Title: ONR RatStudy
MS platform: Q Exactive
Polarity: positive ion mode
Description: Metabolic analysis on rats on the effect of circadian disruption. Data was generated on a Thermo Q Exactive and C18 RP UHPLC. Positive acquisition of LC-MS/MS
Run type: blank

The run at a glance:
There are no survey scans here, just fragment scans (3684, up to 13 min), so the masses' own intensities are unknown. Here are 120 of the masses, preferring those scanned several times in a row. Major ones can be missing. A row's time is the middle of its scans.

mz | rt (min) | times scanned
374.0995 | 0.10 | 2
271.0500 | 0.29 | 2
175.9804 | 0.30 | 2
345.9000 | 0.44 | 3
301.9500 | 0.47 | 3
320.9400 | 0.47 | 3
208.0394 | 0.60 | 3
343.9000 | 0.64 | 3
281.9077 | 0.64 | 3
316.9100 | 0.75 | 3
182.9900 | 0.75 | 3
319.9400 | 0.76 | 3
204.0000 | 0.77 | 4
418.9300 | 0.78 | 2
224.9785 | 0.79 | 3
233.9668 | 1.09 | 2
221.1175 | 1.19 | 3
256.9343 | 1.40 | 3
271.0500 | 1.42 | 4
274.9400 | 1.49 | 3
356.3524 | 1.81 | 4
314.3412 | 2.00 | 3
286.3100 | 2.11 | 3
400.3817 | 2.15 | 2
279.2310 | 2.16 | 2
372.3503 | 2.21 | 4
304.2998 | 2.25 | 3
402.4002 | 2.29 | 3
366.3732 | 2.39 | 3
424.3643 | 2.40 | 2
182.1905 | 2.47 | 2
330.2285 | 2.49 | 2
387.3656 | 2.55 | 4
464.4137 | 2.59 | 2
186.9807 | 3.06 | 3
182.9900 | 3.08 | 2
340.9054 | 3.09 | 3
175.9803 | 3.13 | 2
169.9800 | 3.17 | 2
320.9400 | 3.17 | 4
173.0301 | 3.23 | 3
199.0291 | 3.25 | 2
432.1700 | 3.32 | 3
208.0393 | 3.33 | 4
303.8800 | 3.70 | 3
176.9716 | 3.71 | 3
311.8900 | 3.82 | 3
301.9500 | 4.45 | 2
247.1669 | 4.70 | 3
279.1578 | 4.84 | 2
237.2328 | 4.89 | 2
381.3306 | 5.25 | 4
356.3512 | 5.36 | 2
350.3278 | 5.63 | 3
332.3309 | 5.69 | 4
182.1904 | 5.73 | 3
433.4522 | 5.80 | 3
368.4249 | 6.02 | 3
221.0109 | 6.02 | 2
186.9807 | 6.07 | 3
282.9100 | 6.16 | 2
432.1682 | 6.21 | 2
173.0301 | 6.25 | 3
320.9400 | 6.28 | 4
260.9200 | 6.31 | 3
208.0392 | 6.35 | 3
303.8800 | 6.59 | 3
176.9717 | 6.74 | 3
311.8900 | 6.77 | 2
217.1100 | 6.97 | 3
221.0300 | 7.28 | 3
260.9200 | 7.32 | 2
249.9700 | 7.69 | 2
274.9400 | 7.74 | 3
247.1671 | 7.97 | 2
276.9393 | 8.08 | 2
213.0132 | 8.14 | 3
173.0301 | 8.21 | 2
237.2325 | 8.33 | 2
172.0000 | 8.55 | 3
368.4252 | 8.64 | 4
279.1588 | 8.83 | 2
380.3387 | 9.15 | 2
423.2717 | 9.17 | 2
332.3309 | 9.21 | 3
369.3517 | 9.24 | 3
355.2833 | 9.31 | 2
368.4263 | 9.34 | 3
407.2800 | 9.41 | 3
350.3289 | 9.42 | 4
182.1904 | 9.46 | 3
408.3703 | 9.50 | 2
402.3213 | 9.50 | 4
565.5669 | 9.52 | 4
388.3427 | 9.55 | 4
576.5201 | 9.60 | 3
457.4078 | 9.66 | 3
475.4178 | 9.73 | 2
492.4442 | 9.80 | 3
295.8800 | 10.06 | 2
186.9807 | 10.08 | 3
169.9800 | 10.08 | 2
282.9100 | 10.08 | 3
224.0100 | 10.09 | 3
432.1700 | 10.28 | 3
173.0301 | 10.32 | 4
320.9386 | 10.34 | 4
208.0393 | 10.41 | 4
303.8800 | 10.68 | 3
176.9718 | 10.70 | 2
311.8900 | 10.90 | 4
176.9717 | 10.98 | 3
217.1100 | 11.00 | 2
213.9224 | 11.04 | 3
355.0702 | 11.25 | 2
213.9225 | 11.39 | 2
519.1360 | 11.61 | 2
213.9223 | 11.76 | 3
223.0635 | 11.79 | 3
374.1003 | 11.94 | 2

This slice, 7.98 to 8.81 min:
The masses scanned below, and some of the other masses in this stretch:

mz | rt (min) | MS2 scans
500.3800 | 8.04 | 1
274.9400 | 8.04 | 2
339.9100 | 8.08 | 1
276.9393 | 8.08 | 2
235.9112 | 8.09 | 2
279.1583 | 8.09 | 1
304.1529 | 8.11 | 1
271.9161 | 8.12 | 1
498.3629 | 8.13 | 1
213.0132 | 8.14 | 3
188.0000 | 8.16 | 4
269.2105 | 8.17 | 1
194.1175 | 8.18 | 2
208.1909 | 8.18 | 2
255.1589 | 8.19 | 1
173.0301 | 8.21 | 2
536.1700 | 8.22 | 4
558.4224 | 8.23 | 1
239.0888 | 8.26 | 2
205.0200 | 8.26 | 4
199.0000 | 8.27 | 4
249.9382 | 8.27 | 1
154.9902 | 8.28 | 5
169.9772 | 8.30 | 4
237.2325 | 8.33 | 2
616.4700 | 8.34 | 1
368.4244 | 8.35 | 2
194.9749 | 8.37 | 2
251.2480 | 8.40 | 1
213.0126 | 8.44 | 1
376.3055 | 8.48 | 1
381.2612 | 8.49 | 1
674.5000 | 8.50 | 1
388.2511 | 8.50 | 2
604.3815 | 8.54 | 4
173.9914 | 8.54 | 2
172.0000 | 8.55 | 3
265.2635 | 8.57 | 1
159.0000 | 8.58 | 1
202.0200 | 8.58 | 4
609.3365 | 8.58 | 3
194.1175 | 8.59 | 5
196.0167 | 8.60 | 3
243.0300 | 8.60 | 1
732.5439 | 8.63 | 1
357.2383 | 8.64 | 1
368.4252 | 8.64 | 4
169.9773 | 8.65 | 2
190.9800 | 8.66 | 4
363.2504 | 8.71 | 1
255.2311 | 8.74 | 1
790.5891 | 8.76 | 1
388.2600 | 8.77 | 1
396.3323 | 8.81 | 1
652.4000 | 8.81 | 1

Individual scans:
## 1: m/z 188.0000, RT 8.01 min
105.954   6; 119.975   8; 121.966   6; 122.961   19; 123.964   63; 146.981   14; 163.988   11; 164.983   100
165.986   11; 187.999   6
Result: Likely inorganic or metal-containing ion. Estimated probability 0.80.

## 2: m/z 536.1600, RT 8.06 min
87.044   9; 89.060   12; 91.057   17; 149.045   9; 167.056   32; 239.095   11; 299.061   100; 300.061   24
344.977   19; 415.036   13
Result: Likely siloxane background ion. Estimated probability 0.95.

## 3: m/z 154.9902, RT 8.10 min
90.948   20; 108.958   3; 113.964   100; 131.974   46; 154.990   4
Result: Likely inorganic or metal-containing ion. Estimated probability 0.80.

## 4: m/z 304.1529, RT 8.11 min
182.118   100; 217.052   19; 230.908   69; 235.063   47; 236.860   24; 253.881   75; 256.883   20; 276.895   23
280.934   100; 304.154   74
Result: Unknown.

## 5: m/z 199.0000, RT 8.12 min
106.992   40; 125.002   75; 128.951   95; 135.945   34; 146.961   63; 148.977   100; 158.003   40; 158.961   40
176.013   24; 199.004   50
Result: Likely inorganic or metal-containing ion. Estimated probability 0.80.

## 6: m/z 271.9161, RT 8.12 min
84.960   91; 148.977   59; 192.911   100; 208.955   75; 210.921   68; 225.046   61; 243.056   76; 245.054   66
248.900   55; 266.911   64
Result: Likely inorganic or metal-containing ion. This scan alone may not settle the call. Estimated probability 0.78.

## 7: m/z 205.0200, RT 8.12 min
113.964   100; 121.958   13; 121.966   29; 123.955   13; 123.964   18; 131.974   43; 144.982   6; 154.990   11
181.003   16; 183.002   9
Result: Likely inorganic or metal-containing ion. Estimated probability 0.80.

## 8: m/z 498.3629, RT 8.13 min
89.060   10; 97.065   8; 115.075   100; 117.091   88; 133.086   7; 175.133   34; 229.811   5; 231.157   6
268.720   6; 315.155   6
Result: Ion C24H52NO9+, likely [M+NH4]+ of C24H48O9; structure open. Estimated probability 0.90.
Fragment ions: 89.060 C4H9O2+; 97.065 C6H9O+; 115.075 C6H11O2+; 117.091 C6H13O2+; 133.086 C6H13O3+; 175.133 C9H19O3+

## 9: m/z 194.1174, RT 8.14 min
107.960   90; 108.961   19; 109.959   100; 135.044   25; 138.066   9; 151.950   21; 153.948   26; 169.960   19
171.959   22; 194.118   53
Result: Best ion formula, uncertain: C11H16NO2+. This spectrum alone may not be enough to confirm it. Some main peaks are unassigned, so the spectrum may be mixed.

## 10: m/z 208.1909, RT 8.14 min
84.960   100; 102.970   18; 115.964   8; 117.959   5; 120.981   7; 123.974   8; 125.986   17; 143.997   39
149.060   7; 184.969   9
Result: Best ion formula, uncertain: C10H26NO3+. This spectrum alone may not be enough to confirm it. Some main peaks are unassigned, so the spectrum may be mixed.

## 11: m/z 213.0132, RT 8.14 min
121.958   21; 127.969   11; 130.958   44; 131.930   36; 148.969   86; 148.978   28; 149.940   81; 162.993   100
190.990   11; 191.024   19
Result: Likely inorganic or metal-containing ion. Estimated probability 0.80.

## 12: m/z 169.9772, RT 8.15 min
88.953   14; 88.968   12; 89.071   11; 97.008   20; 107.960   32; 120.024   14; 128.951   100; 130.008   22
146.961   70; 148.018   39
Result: No annotation.

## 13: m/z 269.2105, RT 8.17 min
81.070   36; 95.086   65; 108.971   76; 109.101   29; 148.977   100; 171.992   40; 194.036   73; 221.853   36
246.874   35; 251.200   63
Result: Best ion formula, uncertain: C16H29O3+. Some main peaks are unassigned, so the spectrum may be mixed.

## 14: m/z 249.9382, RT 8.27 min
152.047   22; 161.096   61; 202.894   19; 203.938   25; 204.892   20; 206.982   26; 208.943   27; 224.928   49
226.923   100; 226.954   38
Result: Unassigned.

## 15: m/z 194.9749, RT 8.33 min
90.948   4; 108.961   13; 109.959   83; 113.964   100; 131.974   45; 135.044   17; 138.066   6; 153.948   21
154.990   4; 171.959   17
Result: Likely inorganic or metal-containing ion. Estimated probability 0.80.

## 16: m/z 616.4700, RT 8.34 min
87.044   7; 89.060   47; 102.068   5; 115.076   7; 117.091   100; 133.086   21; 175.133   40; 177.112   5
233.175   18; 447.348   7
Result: Not annotated.

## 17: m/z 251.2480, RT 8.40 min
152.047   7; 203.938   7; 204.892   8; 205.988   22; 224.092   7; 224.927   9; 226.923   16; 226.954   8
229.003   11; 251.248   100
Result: Unassigned.

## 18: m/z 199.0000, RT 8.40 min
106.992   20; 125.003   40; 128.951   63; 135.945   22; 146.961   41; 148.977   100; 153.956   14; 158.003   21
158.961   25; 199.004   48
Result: Likely inorganic or metal-containing ion. Estimated probability 0.80.

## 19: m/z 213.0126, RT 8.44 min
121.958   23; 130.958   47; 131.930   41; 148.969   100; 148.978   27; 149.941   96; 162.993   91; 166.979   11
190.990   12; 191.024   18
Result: Likely inorganic or metal-containing ion. Estimated probability 0.80.

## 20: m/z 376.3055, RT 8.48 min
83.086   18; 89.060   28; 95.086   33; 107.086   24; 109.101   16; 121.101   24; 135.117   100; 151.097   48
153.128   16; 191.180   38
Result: Ion C20H42NO5+, likely [M+NH4]+ of C20H38O5; structure open. Estimated probability 0.89.
Fragment ions: 83.086 C6H11+; 95.086 C7H11+; 107.086 C8H11+; 109.101 C8H13+; 121.101 C9H13+; 135.117 C10H15+; 151.097 C6H15O4+; 153.128 C10H17O+; 191.180 C14H23+

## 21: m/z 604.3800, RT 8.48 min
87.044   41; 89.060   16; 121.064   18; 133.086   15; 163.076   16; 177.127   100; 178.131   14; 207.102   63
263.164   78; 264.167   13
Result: [M+NH4]+ of C34H50O8: Cc1cc(CCC(=O)OCCOCCOCCOC(=O)CCc2cc(C)c(O)c(C(C)(C)C)c2)cc(C(C)(C)C)c1O, or an isomer much like it. Estimated probability 0.94. Class: Benzene and substituted derivatives.
Fragment ions: 87.044 C4H7O2+; 121.064 C8H9O+; 163.076 C10H11O2+; 177.127 C12H17O+; 207.102 C12H15O3+; 263.164 C16H23O3+
Structure candidates for C34H50O8 [M+NH4]+, most likely first: Cc1cc(CCC(=O)OCCOCCOCCOC(=O)CCc2cc(C)c(O)c(C(C)(C)C)c2)cc(C(C)(C)C)c1O, p=42%; not listed, p=58%

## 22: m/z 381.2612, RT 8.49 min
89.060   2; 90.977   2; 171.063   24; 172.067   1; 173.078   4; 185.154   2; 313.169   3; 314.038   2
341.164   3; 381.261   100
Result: Comes out with scan 20, and together they fit one molecule, C20H38O5, as [M+NH4]+ there and [M+Na]+ here. The ion is then C20H38NaO5+.
Fragment ions: 171.063 C6H12NaO4+; 173.078 C6H14NaO4+; 185.154 C11H21O2+; 381.261 precursor

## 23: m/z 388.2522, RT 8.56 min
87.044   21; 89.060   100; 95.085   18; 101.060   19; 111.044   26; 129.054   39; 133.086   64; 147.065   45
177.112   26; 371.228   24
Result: Losses from the precursor: NH3 to 371.228. Formula candidates: C20H38NO4S+ 0.45.

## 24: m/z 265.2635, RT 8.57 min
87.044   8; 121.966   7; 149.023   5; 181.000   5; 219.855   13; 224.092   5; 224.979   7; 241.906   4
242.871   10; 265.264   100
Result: No confident match or formula.

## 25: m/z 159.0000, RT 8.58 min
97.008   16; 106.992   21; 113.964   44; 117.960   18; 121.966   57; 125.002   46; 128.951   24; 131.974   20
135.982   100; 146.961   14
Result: Likely inorganic or metal-containing ion. Estimated probability 0.80.

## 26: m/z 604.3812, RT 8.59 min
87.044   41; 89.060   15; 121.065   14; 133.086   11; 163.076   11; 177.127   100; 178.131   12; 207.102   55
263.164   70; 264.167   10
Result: [M+NH4]+ of C34H50O8: Cc1cc(CCC(=O)OCCOCCOCCOC(=O)CCc2cc(C)c(O)c(C(C)(C)C)c2)cc(C(C)(C)C)c1O, or an isomer much like it. Estimated probability 0.94. Class: Benzene and substituted derivatives.
Fragment ions: 87.044 C4H7O2+; 121.065 C8H9O+; 163.076 C10H11O2+; 177.127 C12H17O+; 207.102 C12H15O3+; 263.164 C16H23O3+
Structure candidates for C34H50O8 [M+NH4]+, most likely first: Cc1cc(CCC(=O)OCCOCCOCCOC(=O)CCc2cc(C)c(O)c(C(C)(C)C)c2)cc(C(C)(C)C)c1O, p=42%; not listed, p=58%

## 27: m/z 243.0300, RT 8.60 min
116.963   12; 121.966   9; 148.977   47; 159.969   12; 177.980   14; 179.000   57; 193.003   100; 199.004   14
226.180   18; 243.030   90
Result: Likely metal adduct ion. Estimated probability 0.52.

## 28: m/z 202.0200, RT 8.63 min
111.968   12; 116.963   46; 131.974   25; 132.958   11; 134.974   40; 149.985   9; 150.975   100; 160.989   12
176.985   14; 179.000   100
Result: Likely inorganic or metal-containing ion. Estimated probability 0.80.

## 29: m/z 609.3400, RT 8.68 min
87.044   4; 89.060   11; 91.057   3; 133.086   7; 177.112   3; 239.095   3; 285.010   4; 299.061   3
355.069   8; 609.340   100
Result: Likely siloxane background ion. This scan alone may not settle the call. Estimated probability 0.93.

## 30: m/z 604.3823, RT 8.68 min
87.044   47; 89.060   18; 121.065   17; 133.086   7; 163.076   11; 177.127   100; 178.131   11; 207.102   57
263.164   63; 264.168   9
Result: [M+NH4]+ of C34H50O8: Cc1cc(CCC(=O)OCCOCCOCCOC(=O)CCc2cc(C)c(O)c(C(C)(C)C)c2)cc(C(C)(C)C)c1O, or an isomer much like it. Estimated probability 0.94. Class: Benzene and substituted derivatives.
Fragment ions: 87.044 C4H7O2+; 121.065 C8H9O+; 163.076 C10H11O2+; 177.127 C12H17O+; 207.102 C12H15O3+; 263.164 C16H23O3+
Structure candidates for C34H50O8 [M+NH4]+, most likely first: Cc1cc(CCC(=O)OCCOCCOCCOC(=O)CCc2cc(C)c(O)c(C(C)(C)C)c2)cc(C(C)(C)C)c1O, p=42%; not listed, p=58%

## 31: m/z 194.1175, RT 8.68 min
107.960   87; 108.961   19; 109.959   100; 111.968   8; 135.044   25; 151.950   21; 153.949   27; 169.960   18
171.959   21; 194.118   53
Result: Composition C11H16NO2+; not identified further. This scan alone may not settle the call. Some main peaks are unassigned, so the spectrum may be mixed.

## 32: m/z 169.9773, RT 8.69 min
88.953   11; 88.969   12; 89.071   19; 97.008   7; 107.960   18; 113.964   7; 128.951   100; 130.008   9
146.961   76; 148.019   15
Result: Likely metal adduct ion. Estimated probability 0.53.

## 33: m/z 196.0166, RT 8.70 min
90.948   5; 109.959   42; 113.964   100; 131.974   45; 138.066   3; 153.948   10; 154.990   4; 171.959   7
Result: Likely inorganic or metal-containing ion. Estimated probability 0.80.

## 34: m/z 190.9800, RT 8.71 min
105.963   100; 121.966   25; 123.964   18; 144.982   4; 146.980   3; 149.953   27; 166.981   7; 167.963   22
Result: Likely inorganic or metal-containing ion. Estimated probability 0.80.

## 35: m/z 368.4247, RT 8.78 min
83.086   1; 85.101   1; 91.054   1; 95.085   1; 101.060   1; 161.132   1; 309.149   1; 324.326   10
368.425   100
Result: Not annotated.

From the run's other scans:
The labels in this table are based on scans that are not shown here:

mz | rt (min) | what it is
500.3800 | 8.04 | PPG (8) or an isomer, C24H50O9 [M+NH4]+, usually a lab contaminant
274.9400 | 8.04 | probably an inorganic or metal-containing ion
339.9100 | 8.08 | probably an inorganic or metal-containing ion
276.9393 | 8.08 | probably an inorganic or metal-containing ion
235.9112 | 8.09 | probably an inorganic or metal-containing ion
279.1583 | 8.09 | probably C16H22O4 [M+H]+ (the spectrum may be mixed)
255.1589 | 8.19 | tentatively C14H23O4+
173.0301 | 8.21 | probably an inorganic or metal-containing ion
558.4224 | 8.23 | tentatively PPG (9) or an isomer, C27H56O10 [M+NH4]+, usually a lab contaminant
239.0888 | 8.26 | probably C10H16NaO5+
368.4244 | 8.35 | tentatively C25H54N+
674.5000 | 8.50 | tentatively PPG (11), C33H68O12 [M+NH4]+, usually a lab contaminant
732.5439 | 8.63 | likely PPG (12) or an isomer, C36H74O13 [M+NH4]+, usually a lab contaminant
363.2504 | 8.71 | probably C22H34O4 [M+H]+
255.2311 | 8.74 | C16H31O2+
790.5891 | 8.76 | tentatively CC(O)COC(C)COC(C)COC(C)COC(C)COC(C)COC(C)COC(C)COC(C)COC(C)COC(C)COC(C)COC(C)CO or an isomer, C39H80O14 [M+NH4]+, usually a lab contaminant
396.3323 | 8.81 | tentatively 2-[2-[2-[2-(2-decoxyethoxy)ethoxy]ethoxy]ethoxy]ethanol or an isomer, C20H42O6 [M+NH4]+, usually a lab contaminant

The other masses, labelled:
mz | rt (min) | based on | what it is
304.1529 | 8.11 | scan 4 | unassigned
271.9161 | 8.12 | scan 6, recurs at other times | probably an inorganic or metal-containing ion (perhaps background, or a peak's tail)
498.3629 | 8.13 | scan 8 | probably C24H48O9 [M+NH4]+
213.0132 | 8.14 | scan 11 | probably an inorganic or metal-containing ion
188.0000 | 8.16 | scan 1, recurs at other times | probably an inorganic or metal-containing ion (perhaps background, or a peak's tail)
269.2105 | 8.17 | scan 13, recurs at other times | tentatively C16H29O3+ (the spectrum may be mixed) (perhaps background, or a peak's tail)
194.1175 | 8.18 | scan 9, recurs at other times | tentatively C11H16NO2+ (the spectrum may be mixed) (perhaps background, or a peak's tail)
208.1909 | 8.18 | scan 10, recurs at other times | tentatively C10H26NO3+ (the spectrum may be mixed) (perhaps background, or a peak's tail)
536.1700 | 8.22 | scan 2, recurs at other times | probably a siloxane background ion (perhaps background, or a peak's tail)
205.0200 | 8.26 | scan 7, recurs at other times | probably an inorganic or metal-containing ion (perhaps background, or a peak's tail)
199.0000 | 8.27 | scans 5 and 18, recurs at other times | probably an inorganic or metal-containing ion (perhaps background, or a peak's tail)
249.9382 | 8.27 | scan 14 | unassigned
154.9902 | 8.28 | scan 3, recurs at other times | probably an inorganic or metal-containing ion (perhaps background, or a peak's tail)
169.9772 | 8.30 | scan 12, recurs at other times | unassigned (perhaps background, or a peak's tail)
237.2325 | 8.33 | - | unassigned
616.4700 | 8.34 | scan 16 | unassigned
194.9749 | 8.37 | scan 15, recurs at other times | probably an inorganic or metal-containing ion (perhaps background, or a peak's tail)
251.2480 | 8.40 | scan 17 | unassigned
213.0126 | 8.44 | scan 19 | probably an inorganic or metal-containing ion
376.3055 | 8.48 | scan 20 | probably C20H38O5 [M+NH4]+
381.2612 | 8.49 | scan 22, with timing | probably [M+Na]+ of the molecule that gives 376.3055 (C20H38O5)
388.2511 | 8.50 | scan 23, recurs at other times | unassigned (perhaps background, or a peak's tail)
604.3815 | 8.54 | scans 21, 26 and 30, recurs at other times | Cc1cc(CCC(=O)OCCOCCOCCOC(=O)CCc2cc(C)c(O)c(C(C)(C)C)c2)cc(C(C)(C)C)c1O or an isomer, C34H50O8 [M+NH4]+, usually a lab contaminant (perhaps background, or a peak's tail)
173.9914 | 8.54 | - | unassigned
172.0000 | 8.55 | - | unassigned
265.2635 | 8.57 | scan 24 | unassigned
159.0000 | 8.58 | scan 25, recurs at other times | probably an inorganic or metal-containing ion (perhaps background, or a peak's tail)
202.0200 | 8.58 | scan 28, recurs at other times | probably an inorganic or metal-containing ion (perhaps background, or a peak's tail)
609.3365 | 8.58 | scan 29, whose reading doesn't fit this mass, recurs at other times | unassigned (perhaps background, or a peak's tail)
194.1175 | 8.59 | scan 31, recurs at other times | probably C11H16NO2+ (the spectrum may be mixed) (perhaps background, or a peak's tail)
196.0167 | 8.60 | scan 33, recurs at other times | probably an inorganic or metal-containing ion (perhaps background, or a peak's tail)
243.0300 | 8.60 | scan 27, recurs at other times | probably a metal adduct ion (perhaps background, or a peak's tail)
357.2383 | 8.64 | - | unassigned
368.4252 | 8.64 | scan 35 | unassigned
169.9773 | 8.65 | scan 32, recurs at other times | probably a metal adduct ion (perhaps background, or a peak's tail)
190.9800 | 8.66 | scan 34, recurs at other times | probably an inorganic or metal-containing ion (perhaps background, or a peak's tail)
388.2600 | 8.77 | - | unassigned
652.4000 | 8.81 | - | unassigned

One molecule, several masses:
- At 8.48 min, 2 masses probably come from one molecule, C20H38O5: 376.3055 [M+NH4]+ and 381.2612 [M+Na]+.